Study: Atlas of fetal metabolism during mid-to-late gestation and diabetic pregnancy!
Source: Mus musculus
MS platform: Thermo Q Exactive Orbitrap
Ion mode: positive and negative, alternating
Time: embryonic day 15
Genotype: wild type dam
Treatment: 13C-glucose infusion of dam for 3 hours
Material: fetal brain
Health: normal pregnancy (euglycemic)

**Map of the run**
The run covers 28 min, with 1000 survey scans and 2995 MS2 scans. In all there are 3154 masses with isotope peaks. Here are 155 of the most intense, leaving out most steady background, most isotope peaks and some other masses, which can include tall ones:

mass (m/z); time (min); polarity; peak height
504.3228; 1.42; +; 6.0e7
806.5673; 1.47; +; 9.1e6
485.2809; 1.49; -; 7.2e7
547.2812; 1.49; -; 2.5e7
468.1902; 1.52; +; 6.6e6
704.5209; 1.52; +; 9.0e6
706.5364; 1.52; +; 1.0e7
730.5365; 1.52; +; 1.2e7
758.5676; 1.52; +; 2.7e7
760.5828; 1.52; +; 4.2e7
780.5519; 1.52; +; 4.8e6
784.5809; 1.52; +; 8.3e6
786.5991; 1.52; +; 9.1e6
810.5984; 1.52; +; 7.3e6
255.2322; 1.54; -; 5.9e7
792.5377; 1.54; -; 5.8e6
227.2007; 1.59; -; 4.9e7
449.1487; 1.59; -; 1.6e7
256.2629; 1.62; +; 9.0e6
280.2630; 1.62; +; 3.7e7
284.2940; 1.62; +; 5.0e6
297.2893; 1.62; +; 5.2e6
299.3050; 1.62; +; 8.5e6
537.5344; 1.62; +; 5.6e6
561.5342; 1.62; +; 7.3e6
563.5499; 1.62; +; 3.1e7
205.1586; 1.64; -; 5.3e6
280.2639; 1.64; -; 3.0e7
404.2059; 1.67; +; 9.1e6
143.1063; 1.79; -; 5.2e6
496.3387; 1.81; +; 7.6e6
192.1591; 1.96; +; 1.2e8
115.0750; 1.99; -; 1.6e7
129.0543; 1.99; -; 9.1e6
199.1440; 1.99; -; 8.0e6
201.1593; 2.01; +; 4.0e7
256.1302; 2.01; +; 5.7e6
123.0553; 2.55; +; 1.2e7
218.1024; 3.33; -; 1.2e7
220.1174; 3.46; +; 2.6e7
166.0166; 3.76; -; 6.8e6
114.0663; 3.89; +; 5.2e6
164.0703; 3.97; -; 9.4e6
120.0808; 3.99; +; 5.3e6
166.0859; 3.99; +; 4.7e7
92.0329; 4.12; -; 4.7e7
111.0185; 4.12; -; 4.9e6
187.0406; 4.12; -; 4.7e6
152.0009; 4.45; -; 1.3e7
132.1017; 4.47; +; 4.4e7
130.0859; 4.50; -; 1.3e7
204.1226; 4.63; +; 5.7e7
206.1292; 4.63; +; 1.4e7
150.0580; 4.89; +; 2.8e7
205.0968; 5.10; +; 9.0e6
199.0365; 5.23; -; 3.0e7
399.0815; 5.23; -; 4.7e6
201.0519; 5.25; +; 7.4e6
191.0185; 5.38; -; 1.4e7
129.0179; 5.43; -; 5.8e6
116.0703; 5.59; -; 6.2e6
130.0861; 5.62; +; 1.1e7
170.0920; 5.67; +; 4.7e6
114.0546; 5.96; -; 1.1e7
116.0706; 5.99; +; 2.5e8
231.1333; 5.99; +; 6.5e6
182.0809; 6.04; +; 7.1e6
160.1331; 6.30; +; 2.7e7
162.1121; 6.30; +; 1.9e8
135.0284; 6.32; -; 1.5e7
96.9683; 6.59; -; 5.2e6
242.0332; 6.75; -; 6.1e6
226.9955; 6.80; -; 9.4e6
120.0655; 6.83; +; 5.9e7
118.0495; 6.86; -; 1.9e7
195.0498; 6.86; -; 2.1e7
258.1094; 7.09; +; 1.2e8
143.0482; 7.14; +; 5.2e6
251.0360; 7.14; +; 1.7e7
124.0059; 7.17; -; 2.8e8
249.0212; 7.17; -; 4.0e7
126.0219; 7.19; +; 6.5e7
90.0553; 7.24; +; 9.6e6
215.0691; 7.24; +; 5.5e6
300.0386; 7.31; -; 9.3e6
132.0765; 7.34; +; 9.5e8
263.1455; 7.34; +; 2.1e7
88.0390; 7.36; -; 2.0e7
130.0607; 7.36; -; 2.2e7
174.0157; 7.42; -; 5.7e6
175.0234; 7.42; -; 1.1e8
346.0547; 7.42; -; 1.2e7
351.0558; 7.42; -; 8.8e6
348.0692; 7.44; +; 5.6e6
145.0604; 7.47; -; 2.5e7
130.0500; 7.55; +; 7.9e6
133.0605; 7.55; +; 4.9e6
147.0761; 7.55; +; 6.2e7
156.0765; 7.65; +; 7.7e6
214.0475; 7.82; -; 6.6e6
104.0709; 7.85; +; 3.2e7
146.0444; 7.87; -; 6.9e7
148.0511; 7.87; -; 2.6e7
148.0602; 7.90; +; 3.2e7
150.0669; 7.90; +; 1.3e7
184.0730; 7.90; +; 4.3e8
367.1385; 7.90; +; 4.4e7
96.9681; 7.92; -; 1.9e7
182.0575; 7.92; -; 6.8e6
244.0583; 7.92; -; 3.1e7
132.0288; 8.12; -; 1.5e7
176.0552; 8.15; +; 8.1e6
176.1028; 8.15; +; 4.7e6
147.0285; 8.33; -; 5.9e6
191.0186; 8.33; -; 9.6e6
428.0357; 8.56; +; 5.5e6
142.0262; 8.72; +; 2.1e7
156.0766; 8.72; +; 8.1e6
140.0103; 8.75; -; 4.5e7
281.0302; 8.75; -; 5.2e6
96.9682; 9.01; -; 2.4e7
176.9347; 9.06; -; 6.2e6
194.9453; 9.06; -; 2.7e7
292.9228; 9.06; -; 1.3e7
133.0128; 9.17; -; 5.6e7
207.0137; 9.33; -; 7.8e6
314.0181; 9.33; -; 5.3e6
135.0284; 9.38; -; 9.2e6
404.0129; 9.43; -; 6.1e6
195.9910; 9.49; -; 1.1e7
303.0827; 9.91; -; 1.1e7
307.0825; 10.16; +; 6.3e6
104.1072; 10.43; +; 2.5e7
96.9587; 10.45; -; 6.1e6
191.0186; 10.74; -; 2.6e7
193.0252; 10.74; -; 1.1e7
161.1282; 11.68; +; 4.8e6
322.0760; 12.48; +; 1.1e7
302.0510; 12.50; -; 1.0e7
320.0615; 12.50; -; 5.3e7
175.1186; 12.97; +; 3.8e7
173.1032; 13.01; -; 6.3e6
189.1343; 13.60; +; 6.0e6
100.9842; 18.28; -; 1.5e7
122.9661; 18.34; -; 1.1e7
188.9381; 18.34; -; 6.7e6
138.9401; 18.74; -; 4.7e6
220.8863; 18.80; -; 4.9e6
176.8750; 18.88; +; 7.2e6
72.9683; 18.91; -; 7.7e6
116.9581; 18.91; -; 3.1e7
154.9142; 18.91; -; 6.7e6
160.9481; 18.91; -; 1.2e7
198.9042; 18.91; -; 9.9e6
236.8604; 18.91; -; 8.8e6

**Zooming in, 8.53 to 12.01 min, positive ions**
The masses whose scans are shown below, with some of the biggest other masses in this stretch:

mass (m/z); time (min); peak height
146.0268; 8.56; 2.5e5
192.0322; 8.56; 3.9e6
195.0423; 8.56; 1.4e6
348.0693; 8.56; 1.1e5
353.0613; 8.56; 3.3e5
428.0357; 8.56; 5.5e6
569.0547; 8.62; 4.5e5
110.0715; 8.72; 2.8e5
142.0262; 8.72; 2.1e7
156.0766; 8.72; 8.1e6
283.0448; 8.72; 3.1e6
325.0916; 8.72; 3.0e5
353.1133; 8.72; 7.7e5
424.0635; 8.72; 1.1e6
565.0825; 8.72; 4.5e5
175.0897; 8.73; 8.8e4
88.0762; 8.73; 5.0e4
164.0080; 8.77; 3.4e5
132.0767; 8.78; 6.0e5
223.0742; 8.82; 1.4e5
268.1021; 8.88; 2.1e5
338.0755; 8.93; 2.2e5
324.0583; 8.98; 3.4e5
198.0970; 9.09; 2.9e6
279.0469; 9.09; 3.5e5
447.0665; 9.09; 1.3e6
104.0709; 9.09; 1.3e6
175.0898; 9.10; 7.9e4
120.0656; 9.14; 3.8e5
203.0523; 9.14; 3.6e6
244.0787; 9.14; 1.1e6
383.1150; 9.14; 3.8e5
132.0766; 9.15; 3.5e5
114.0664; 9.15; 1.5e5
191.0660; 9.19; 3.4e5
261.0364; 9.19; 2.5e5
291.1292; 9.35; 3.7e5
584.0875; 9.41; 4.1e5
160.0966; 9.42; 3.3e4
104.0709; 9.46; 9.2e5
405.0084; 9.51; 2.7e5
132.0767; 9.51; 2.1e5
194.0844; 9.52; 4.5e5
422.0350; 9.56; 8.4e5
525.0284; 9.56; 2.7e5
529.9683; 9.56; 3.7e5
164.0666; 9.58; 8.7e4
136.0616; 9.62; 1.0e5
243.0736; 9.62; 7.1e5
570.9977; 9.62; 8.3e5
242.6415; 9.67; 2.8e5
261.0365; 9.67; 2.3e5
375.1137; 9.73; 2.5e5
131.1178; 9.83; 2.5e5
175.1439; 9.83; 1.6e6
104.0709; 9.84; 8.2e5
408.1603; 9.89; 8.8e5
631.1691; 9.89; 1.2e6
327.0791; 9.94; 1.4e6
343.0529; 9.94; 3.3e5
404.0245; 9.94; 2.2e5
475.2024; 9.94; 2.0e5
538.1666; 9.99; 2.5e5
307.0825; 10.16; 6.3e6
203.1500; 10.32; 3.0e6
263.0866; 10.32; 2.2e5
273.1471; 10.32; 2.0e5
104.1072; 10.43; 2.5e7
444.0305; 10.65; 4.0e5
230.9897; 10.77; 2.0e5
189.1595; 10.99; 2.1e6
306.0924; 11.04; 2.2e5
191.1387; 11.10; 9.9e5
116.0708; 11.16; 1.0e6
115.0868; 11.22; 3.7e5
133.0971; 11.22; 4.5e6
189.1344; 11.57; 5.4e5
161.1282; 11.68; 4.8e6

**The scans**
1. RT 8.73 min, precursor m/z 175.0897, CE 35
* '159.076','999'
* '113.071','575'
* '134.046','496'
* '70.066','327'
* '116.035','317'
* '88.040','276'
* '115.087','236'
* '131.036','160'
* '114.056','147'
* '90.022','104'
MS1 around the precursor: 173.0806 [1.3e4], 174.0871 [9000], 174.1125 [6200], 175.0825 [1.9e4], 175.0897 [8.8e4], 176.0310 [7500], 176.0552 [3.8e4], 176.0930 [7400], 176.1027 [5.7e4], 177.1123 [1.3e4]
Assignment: By mass alone: 115.087 C5H11N2O+, 113.071 C5H9N2O+.

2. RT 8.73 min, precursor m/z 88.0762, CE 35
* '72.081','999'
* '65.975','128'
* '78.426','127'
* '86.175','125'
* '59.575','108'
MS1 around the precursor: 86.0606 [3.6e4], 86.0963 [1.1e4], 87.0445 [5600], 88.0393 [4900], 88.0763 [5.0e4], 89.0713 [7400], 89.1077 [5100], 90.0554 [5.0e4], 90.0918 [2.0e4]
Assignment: Tentative composition C4H10NO+.

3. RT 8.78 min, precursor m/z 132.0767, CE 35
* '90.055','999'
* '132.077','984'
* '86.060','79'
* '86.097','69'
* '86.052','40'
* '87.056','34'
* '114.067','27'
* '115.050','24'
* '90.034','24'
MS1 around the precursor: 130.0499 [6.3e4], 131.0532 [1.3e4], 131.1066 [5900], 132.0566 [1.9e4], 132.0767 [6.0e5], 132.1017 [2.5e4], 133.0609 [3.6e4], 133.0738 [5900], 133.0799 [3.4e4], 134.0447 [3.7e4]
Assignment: [M+H]+ of C4H9N3O2; best candidate, uncertain: Creatine, CN(CC(=O)O)C(=N)N. Estimated probability 0.68. Class: Carboxylic acids and derivatives.
Peaks: m/z 90.055 C3H8NO2+ (loss of CH2N2); m/z 132.077 C4H10N3O2+ precursor
Chance of each structure for C4H9N3O2 [M+H]+: Creatine, CN(CC(=O)O)C(=N)N, p=68%; other, p=32%

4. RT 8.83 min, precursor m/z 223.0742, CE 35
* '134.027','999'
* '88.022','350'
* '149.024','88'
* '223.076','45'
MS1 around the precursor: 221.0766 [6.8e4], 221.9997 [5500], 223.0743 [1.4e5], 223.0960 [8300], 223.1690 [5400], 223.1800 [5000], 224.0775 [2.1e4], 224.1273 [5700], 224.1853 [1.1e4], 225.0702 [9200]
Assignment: [M+H]+ of C7H14N2O4S, probably Cystathionine, NC(CCSCC(N)C(=O)O)C(=O)O. Estimated probability 0.88. Class: Carboxylic acids and derivatives.
Peaks: m/z 88.022 C3H6NS+; m/z 134.027 C4H8NO2S+ (loss of C3H7NO2); m/z 223.076 C7H15N2O4S+ precursor
Chance of each structure for C7H14N2O4S [M+H]+: Cystathionine, NC(CCSCC(N)C(=O)O)C(=O)O, p=88%; other, p=12%

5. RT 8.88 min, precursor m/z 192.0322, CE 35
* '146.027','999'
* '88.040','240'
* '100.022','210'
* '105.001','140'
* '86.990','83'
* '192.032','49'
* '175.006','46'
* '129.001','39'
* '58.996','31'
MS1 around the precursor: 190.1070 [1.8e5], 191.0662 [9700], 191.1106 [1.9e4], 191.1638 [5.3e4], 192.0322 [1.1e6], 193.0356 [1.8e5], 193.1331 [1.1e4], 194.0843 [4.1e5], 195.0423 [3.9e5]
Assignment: [M+H]+ of C6H9NO4S; best candidate, uncertain: 2-methyl-1,3-thiazolidine-2,4-dicarboxylic acid, CC1(C(=O)O)NC(C(=O)O)CS1. Estimated probability 0.50. Class: Carboxylic acids and derivatives.
Peaks: m/z 86.990 C3H3OS+; m/z 88.040 C3H6NO2+; m/z 100.022 C4H6NS+ (loss of C2H4O4); m/z 105.001 C3H5O2S+ (loss of C3H5NO2); m/z 146.027 C5H8NO2S+ (loss of CH2O2); m/z 175.006 C6H7O4S+ (loss of NH3); m/z 192.032 C6H10NO4S+ precursor
Chance of each structure for C6H9NO4S [M+H]+: 2-methyl-1,3-thiazolidine-2,4-dicarboxylic acid, CC1(C(=O)O)NC(C(=O)O)CS1, p=50%; 2-(carboxymethyl)-1,3-thiazolidine-4-carboxylic acid, O=C(O)CC1NC(C(=O)O)CS1, p=8%; 2-methyl-1,3-thiazolidine-2,5-dicarboxylic acid, CC1(C(=O)O)NCC(C(=O)O)S1, p=5%; thiomorpholine-3,5-dicarboxylic acid, O=C(O)C1CSCC(C(=O)O)N1, p=4%; other, p=33%

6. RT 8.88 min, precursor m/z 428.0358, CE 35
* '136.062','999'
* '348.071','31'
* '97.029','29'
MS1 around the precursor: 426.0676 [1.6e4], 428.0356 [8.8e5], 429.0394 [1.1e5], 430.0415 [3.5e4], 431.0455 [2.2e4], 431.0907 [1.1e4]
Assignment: [M+H]+ of C10H15N5O10P2; best candidate, uncertain: Adenosine 5'-diphosphate, Nc1ncnc2c1ncn2C1OC(COP(=O)(O)OP(=O)(O)O)C(O)C1O. Estimated probability 0.69. Class: Purine nucleotides.
Peaks: m/z 136.062 C5H6N5+
Chance of each structure for C10H15N5O10P2 [M+H]+: Adenosine 5'-diphosphate, Nc1ncnc2c1ncn2C1OC(COP(=O)(O)OP(=O)(O)O)C(O)C1O, p=69%; Adenosine 3',5'-diphosphate, Nc1ncnc2c1ncn2C1OC(COP(=O)(O)O)C(OP(=O)(O)O)C1O, p=5%; other, p=26%

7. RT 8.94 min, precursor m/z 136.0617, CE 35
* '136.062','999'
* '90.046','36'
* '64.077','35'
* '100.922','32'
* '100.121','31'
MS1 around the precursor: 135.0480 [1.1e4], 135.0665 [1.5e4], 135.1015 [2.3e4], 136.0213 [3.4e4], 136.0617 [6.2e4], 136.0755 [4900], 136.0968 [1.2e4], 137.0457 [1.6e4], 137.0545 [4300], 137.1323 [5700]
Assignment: Tentative composition C5H6N5+. Possibly formed in the source.

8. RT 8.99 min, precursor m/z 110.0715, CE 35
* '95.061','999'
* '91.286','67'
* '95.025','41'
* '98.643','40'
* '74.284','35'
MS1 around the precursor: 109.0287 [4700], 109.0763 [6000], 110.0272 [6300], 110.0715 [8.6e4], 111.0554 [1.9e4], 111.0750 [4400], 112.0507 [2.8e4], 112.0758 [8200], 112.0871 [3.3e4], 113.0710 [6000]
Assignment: Tentative composition C5H8N3+. Possibly formed in the source.

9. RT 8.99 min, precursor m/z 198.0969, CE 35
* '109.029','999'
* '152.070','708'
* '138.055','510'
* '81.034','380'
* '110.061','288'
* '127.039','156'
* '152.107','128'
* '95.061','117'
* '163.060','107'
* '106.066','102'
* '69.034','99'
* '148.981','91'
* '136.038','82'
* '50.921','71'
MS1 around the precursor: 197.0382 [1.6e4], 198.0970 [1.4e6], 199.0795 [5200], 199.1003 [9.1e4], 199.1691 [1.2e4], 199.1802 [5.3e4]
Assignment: Likely myo-Inositol, OC1C(O)C(O)C(O)C(O)C1O or a close isomer (C6H12O6, [M+NH4]+).

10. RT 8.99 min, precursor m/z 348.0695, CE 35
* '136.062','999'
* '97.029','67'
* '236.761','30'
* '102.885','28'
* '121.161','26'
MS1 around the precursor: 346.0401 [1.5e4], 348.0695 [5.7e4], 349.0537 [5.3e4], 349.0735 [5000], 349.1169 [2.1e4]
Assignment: Ion C10H15N5O7P+, likely [M+H]+ of C10H14N5O7P; structure open. Estimated probability 0.77.
Peaks: m/z 97.029 C5H5O2+; m/z 136.062 C5H6N5+
Chance of each structure for C10H14N5O7P [M+H]+: adenosine 5'-monophosphate, Nc1ncnc2c1ncn2C1OC(COP(=O)(O)O)C(O)C1O, p=44%; 2'-Adenylic acid, Nc1ncnc2c1ncn2C1OC(CO)C(O)C1OP(=O)(O)O, p=9%; Alpha-adenosine monophosphate, Nc1ncnc2ncn(C3OC(COP(=O)(O)O)C(O)C3O)c12, p=3%; other, p=44%

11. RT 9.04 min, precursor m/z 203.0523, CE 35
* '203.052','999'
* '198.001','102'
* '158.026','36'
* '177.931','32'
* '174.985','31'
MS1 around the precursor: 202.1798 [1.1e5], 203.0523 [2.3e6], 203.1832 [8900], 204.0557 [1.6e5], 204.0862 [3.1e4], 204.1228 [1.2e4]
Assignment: Elutes with scan 9, and together they fit one molecule, C6H12O6, as [M+NH4]+ there and [M+Na]+ here. The ion is then C6H12NaO6+.

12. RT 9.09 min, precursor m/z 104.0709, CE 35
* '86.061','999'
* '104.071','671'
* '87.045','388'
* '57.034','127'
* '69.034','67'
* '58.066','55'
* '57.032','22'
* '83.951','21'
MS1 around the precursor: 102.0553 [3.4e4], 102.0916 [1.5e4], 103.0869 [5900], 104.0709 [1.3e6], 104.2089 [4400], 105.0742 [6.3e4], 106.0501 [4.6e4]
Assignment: [M+H]+ of C4H9NO2, probably gamma-Aminobutyric acid, NCCCC(=O)O. Estimated probability 0.71.
Peaks: m/z 57.034 C3H5O+ (loss of CH5NO); m/z 58.066 C3H8N+ (loss of CH2O2); m/z 69.034 C4H5O+ (loss of H2O + NH3); m/z 86.061 C4H8NO+ (loss of H2O); m/z 87.045 C4H7O2+ (loss of NH3); m/z 104.071 C4H10NO2+ precursor
Chance of each structure for C4H9NO2 [M+H]+: gamma-Aminobutyric acid, NCCCC(=O)O, p=71%; other, p=29%

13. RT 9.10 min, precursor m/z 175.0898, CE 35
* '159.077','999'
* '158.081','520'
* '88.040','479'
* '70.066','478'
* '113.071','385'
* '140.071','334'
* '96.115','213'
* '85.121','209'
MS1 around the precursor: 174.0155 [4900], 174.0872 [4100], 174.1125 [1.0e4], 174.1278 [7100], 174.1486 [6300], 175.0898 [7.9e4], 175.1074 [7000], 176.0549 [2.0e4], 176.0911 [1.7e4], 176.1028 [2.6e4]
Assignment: By mass alone: 113.071 C5H9N2O+, 70.066 C4H8N+. Often a marker: 70.066 (proline immonium); isomers are possible.

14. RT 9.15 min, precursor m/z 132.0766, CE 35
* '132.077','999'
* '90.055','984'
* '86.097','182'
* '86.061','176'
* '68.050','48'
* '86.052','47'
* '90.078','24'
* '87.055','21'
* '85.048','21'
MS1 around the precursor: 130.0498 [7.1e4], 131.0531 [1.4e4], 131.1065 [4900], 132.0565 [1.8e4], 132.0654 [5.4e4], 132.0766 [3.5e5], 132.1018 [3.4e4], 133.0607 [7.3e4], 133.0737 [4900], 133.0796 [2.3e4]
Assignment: [M+H]+ of C4H9N3O2; best candidate, uncertain: Creatine, CN(CC(=O)O)C(=N)N. Estimated probability 0.67. Class: Carboxylic acids and derivatives.
Peaks: m/z 90.055 C3H8NO2+ (loss of CH2N2); m/z 132.077 C4H10N3O2+ precursor
Chance of each structure for C4H9N3O2 [M+H]+: Creatine, CN(CC(=O)O)C(=N)N, p=67%; other, p=33%

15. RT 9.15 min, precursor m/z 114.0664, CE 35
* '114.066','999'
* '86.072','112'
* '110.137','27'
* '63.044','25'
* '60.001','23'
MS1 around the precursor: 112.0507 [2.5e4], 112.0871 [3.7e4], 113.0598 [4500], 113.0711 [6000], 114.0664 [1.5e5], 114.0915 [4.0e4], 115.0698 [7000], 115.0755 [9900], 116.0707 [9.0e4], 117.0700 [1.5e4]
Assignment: Tentative composition C4H8N3O+. Estimated probability 0.54.
Peaks: m/z 86.072 C3H8N3+ (loss of CO); m/z 114.066 C4H8N3O+ precursor
Chance of each structure for C4H7N3O [M+H]+: Creatinine, CN1CC(=O)NC1=N, p=27%; other, p=73%

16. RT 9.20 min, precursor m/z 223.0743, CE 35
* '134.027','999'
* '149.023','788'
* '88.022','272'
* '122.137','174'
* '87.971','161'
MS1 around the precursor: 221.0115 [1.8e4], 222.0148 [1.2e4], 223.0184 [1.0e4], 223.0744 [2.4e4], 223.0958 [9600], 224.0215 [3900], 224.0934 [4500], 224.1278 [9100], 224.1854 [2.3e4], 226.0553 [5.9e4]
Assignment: [M+H]+ of C7H14N2O4S; best candidate, uncertain: Cystathionine, NC(CCSCC(N)C(=O)O)C(=O)O. A better scan would help confirm this. Estimated probability 0.63.
Peaks: m/z 88.022 C3H6NS+; m/z 134.027 C4H8NO2S+ (loss of C3H7NO2)
Chance of each structure for C7H14N2O4S [M+H]+: Cystathionine, NC(CCSCC(N)C(=O)O)C(=O)O, p=63%; other, p=37%

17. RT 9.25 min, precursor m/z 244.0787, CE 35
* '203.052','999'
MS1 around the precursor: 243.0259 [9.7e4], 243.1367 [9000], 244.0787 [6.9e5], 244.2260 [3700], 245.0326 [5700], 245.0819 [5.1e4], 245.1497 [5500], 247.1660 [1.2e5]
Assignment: Ranked ion formulas (unconfirmed): C14H14NOS+, score 0.44; C8H15NNaO6+, score 0.31.

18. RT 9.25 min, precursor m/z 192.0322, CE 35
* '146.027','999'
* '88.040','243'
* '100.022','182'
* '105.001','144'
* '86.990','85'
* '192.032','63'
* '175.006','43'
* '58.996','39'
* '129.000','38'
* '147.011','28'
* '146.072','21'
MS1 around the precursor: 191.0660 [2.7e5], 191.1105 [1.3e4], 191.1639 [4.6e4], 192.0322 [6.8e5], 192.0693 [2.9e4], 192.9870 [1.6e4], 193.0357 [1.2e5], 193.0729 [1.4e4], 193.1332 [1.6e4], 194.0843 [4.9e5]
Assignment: [M+H]+ of C6H9NO4S; best candidate, uncertain: 2-methyl-1,3-thiazolidine-2,4-dicarboxylic acid, CC1(C(=O)O)NC(C(=O)O)CS1. Estimated probability 0.50. Class: Carboxylic acids and derivatives.
Peaks: m/z 86.990 C3H3OS+; m/z 88.040 C3H6NO2+; m/z 100.022 C4H6NS+ (loss of C2H4O4); m/z 105.001 C3H5O2S+ (loss of C3H5NO2); m/z 146.027 C5H8NO2S+ (loss of CH2O2); m/z 175.006 C6H7O4S+ (loss of NH3); m/z 192.032 C6H10NO4S+ precursor
Chance of each structure for C6H9NO4S [M+H]+: 2-methyl-1,3-thiazolidine-2,4-dicarboxylic acid, CC1(C(=O)O)NC(C(=O)O)CS1, p=50%; 2-(carboxymethyl)-1,3-thiazolidine-4-carboxylic acid, O=C(O)CC1NC(C(=O)O)CS1, p=8%; 2-methyl-1,3-thiazolidine-2,5-dicarboxylic acid, CC1(C(=O)O)NCC(C(=O)O)S1, p=5%; thiomorpholine-3,5-dicarboxylic acid, O=C(O)C1CSCC(C(=O)O)N1, p=4%; other, p=33%

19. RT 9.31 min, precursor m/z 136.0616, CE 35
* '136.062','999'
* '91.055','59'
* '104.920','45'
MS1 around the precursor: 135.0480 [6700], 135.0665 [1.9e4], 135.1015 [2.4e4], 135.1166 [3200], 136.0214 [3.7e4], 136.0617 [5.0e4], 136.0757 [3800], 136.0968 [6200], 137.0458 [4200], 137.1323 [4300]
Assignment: Tentative composition C5H6N5+. Possibly formed in the source. The spectrum may be mixed.

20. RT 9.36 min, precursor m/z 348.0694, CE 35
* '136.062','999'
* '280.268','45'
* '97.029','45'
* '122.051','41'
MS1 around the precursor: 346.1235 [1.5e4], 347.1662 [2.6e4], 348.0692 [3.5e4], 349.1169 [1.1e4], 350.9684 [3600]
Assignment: Ion C10H15N5O7P+, likely [M+H]+ of C10H14N5O7P; structure open. Estimated probability 0.77.
Peaks: m/z 97.029 C5H5O2+; m/z 136.062 C5H6N5+
Chance of each structure for C10H14N5O7P [M+H]+: adenosine 5'-monophosphate, Nc1ncnc2c1ncn2C1OC(COP(=O)(O)O)C(O)C1O, p=44%; 2'-Adenylic acid, Nc1ncnc2c1ncn2C1OC(CO)C(O)C1OP(=O)(O)O, p=5%; Alpha-adenosine monophosphate, Nc1ncnc2ncn(C3OC(COP(=O)(O)O)C(O)C3O)c12, p=3%; other, p=48%

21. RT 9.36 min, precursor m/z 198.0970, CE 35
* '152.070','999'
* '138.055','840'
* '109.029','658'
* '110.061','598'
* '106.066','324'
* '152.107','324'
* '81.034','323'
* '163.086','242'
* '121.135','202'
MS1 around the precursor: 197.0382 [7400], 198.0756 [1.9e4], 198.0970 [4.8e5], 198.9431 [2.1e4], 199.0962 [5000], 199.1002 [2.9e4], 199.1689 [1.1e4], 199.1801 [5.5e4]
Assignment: Tentative composition C6H16NO6+. Much of the strong signal is not assigned to this ion.

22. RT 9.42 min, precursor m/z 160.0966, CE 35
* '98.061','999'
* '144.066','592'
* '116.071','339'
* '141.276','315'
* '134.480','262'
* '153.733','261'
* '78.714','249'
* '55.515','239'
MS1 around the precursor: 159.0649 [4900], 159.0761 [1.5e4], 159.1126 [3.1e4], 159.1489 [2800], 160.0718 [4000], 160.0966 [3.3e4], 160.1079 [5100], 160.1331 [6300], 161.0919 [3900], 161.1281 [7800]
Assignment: Ion C7H14NO3+, likely [M+H]+ of C7H13NO3; structure open. Estimated probability 0.70.
Peaks: m/z 98.061 C5H8NO+ (loss of C2H6O2); m/z 116.071 C5H10NO2+ (loss of C2H4O); m/z 144.066 C6H10NO3+ (loss of CH4)

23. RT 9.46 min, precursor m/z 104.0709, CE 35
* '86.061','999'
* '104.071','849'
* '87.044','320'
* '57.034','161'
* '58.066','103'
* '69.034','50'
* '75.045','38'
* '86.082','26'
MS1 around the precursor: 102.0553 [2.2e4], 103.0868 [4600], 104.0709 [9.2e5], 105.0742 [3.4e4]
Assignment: [M+H]+ of C4H9NO2; best candidate, uncertain: 3-aminoisobutanoic acid, CC(CN)C(=O)O. Estimated probability 0.61.
Peaks: m/z 57.034 C3H5O+ (loss of CH5NO); m/z 58.066 C3H8N+ (loss of CH2O2); m/z 69.034 C4H5O+ (loss of H2O + NH3); m/z 86.061 C4H8NO+ (loss of H2O); m/z 87.044 C4H7O2+ (loss of NH3); m/z 104.071 C4H10NO2+ precursor
Chance of each structure for C4H9NO2 [M+H]+: 3-aminoisobutanoic acid, CC(CN)C(=O)O, p=61%; other, p=39%

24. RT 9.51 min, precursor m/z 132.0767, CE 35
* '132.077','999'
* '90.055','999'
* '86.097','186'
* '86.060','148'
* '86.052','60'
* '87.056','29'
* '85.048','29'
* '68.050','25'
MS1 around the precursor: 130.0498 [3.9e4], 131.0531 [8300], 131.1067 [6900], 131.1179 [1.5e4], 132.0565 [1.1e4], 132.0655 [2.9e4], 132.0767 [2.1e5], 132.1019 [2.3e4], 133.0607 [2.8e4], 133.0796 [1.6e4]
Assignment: [M+H]+ of C4H9N3O2; best candidate, uncertain: Creatine, CN(CC(=O)O)C(=N)N. Estimated probability 0.68. Class: Carboxylic acids and derivatives.
Peaks: m/z 90.055 C3H8NO2+ (loss of CH2N2); m/z 132.077 C4H10N3O2+ precursor
Chance of each structure for C4H9N3O2 [M+H]+: Creatine, CN(CC(=O)O)C(=N)N, p=68%; other, p=32%

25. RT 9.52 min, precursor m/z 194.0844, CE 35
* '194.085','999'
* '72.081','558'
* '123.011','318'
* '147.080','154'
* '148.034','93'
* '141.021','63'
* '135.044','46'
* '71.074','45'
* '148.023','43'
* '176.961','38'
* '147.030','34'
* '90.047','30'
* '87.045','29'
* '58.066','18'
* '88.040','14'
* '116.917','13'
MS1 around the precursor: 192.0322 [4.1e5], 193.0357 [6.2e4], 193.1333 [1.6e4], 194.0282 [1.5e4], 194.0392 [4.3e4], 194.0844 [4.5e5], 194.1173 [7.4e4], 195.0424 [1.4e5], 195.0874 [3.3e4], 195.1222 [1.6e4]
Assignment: Tentative composition C7H16NO3S+. Estimated probability 0.77.
Peaks: m/z 72.081 C4H10N+; m/z 87.045 C4H7O2+; m/z 123.011 C3H7O3S+ (loss of C4H9N); m/z 194.085 C7H16NO3S+ precursor

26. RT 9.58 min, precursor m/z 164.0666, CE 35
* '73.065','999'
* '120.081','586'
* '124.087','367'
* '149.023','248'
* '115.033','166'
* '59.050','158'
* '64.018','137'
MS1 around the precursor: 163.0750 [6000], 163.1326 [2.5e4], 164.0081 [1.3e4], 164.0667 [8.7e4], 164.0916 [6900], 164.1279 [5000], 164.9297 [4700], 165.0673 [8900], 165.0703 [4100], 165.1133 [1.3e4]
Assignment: No annotation.

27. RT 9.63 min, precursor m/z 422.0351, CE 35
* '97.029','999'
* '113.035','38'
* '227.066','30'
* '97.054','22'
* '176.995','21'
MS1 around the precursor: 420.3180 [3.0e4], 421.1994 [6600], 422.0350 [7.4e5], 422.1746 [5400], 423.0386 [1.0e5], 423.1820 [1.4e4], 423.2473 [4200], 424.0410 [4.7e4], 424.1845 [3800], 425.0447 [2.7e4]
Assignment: [M+NH4]+ of C9H14N2O12P2, probably Uridine 5'-diphosphate, O=c1ccn(C2OC(COP(=O)(O)OP(=O)(O)O)C(O)C2O)c(=O)[nH]1. Estimated probability 0.88.
Peaks: m/z 97.029 C5H5O2+
Chance of each structure for C9H14N2O12P2 [M+NH4]+: Uridine 5'-diphosphate, O=c1ccn(C2OC(COP(=O)(O)OP(=O)(O)O)C(O)C2O)c(=O)[nH]1, p=88%; other, p=12%

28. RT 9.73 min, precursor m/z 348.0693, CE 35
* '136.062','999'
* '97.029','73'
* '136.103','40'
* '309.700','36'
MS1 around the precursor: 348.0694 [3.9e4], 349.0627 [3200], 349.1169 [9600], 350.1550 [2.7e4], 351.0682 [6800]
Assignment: [M+H]+ of C10H14N5O7P, probably adenosine 5'-monophosphate, Nc1ncnc2c1ncn2C1OC(COP(=O)(O)O)C(O)C1O. Estimated probability 0.78. Class: Purine nucleotides.
Peaks: m/z 97.029 C5H5O2+; m/z 136.062 C5H6N5+ protonated adenine
Chance of each structure for C10H14N5O7P [M+H]+: adenosine 5'-monophosphate, Nc1ncnc2c1ncn2C1OC(COP(=O)(O)O)C(O)C1O, p=78%; 2'-Adenylic acid, Nc1ncnc2c1ncn2C1OC(CO)C(O)C1OP(=O)(O)O, p=4%; other, p=18%

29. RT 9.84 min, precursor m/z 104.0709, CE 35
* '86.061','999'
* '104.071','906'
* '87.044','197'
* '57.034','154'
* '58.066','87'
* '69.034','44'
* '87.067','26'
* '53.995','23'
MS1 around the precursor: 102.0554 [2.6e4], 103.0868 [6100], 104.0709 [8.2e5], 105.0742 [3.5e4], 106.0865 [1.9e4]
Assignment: [M+H]+ of C4H9NO2; best candidate, uncertain: 3-aminoisobutanoic acid, CC(CN)C(=O)O. Estimated probability 0.62.
Peaks: m/z 57.034 C3H5O+ (loss of CH5NO); m/z 58.066 C3H8N+ (loss of CH2O2); m/z 69.034 C4H5O+ (loss of H2O + NH3); m/z 86.061 C4H8NO+ (loss of H2O); m/z 87.044 C4H7O2+ (loss of NH3); m/z 104.071 C4H10NO2+ precursor
Chance of each structure for C4H9NO2 [M+H]+: 3-aminoisobutanoic acid, CC(CN)C(=O)O, p=62%; other, p=38%

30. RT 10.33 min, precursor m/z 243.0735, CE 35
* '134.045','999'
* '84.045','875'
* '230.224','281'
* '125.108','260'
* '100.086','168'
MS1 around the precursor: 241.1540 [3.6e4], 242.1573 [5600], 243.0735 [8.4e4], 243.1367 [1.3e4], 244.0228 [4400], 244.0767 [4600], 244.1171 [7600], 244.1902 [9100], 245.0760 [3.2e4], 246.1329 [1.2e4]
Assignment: By mass alone: 84.045 C4H6NO+. Often a marker: 84.045 (glutamate or glutamine fragment); isomers are possible.

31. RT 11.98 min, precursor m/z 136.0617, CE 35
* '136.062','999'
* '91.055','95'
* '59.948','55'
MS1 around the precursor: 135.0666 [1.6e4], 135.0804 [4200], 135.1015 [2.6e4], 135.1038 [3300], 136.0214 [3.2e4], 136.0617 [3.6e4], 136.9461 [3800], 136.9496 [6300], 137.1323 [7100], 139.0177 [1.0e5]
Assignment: The ion is C5H6N5+. Possibly formed in the source. The spectrum may be mixed.

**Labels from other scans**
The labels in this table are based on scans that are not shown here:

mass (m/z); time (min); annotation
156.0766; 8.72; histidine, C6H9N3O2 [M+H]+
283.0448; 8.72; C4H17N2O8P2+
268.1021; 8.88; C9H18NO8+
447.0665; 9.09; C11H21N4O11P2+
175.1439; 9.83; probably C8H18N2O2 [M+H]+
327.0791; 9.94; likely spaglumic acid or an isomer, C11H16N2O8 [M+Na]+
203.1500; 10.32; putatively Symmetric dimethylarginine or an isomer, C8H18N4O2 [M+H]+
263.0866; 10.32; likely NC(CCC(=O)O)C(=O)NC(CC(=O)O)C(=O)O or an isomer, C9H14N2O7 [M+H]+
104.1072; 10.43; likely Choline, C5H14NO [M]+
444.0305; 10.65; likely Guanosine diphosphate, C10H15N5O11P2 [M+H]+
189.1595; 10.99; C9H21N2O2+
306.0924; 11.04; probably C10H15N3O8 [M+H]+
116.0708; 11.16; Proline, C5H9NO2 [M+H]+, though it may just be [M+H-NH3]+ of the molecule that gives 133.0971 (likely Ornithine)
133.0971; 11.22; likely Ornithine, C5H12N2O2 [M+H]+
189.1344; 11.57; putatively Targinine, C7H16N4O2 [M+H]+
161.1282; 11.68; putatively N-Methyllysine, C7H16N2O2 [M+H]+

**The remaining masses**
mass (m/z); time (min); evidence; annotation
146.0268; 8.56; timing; probably an in-source fragment of the molecule that gives 192.0322 (C6H9NO4S)
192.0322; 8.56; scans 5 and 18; tentatively 2-methyl-1,3-thiazolidine-2,4-dicarboxylic acid, C6H9NO4S [M+H]+
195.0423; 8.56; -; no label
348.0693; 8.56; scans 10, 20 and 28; likely adenosine 5'-monophosphate, C10H14N5O7P [M+H]+
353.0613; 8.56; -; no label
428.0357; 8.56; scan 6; tentatively Adenosine 5'-diphosphate, C10H15N5O10P2 [M+H]+
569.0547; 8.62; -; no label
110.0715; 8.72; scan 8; tentatively C5H8N3+
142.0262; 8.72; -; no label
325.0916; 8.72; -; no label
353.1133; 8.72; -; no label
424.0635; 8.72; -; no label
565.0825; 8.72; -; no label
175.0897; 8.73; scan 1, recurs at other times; no label (perhaps background, or a peak's tail)
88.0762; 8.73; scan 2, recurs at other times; tentatively C4H10NO+ (perhaps background, or a peak's tail)
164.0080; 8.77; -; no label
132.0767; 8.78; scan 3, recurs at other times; tentatively Creatine, C4H9N3O2 [M+H]+ (perhaps background, or a peak's tail)
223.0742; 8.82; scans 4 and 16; likely Cystathionine, C7H14N2O4S [M+H]+
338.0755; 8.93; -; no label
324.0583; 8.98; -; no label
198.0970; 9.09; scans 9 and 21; likely myo-Inositol or an isomer, C6H12O6 [M+NH4]+
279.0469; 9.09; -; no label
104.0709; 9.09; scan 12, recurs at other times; likely gamma-Aminobutyric acid, C4H9NO2 [M+H]+ (perhaps background, or a peak's tail)
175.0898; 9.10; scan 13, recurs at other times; no label (perhaps background, or a peak's tail)
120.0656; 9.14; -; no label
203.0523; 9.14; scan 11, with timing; probably [M+Na]+ of the molecule that gives 198.0970 (likely myo-Inositol or an isomer)
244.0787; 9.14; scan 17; no label
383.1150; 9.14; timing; probably [2M+Na]+ of the molecule that gives 198.0970 (likely myo-Inositol or an isomer)
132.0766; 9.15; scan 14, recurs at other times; tentatively Creatine, C4H9N3O2 [M+H]+ (perhaps background, or a peak's tail)
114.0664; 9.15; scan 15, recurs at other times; tentatively C4H8N3O+ (perhaps background, or a peak's tail)
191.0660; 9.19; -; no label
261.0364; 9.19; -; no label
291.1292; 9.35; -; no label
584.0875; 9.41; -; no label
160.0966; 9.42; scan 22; probably C7H13NO3 [M+H]+
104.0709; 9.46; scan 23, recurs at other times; tentatively 3-aminoisobutanoic acid, C4H9NO2 [M+H]+ (perhaps background, or a peak's tail)
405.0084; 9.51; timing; probably [M+H]+ of the molecule that gives 422.0350 (likely Uridine 5'-diphosphate)
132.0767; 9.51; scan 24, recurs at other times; tentatively Creatine, C4H9N3O2 [M+H]+ (perhaps background, or a peak's tail)
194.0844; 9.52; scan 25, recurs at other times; tentatively C7H16NO3S+ (perhaps background, or a peak's tail)
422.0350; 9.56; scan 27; likely Uridine 5'-diphosphate, C9H14N2O12P2 [M+NH4]+
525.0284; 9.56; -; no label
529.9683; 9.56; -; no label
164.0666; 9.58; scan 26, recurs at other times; no label (perhaps background, or a peak's tail)
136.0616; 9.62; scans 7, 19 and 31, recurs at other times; tentatively C5H6N5+ (perhaps background, or a peak's tail)
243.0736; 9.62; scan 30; no label
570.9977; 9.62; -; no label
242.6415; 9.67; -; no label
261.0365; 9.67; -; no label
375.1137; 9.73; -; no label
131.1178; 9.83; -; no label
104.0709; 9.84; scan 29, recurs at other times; tentatively 3-aminoisobutanoic acid, C4H9NO2 [M+H]+ (perhaps background, or a peak's tail)
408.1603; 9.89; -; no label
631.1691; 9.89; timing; probably [2M+Na]+ of the molecule that gives 327.0791 (likely spaglumic acid or an isomer)
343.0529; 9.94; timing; probably [M+K]+ of the molecule that gives 327.0791 (likely spaglumic acid or an isomer)
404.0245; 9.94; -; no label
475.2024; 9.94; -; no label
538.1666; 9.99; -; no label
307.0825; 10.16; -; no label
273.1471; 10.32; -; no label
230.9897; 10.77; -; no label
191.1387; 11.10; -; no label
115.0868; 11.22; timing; probably [M+H-H2O]+ of the molecule that gives 133.0971 (likely Ornithine)

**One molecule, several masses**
- At 8.56 min, 2 masses probably come from one molecule, tentatively 2-methyl-1,3-thiazolidine-2,4-dicarboxylic acid (C6H9NO4S): 192.0322 [M+H]+ and 146.0268 fragment.
- At 9.09 min, 3 masses probably come from one molecule, likely myo-Inositol or an isomer (C6H12O6): 198.0970 [M+NH4]+, 203.0523 [M+Na]+ and 383.1150 [2M+Na]+.
- At 9.56 min, 2 masses probably come from one molecule, likely Uridine 5'-diphosphate (C9H14N2O12P2): 422.0350 [M+NH4]+ and 405.0084 [M+H]+.
- At 9.94 min, 3 masses probably come from one molecule, likely spaglumic acid or an isomer (C11H16N2O8): 327.0791 [M+Na]+, 343.0529 [M+K]+ and 631.1691 [2M+Na]+.
- At 11.22 min, 2 masses probably come from one molecule, likely Ornithine (C5H12N2O2): 133.0971 [M+H]+ and 115.0868 [M+H-H2O]+.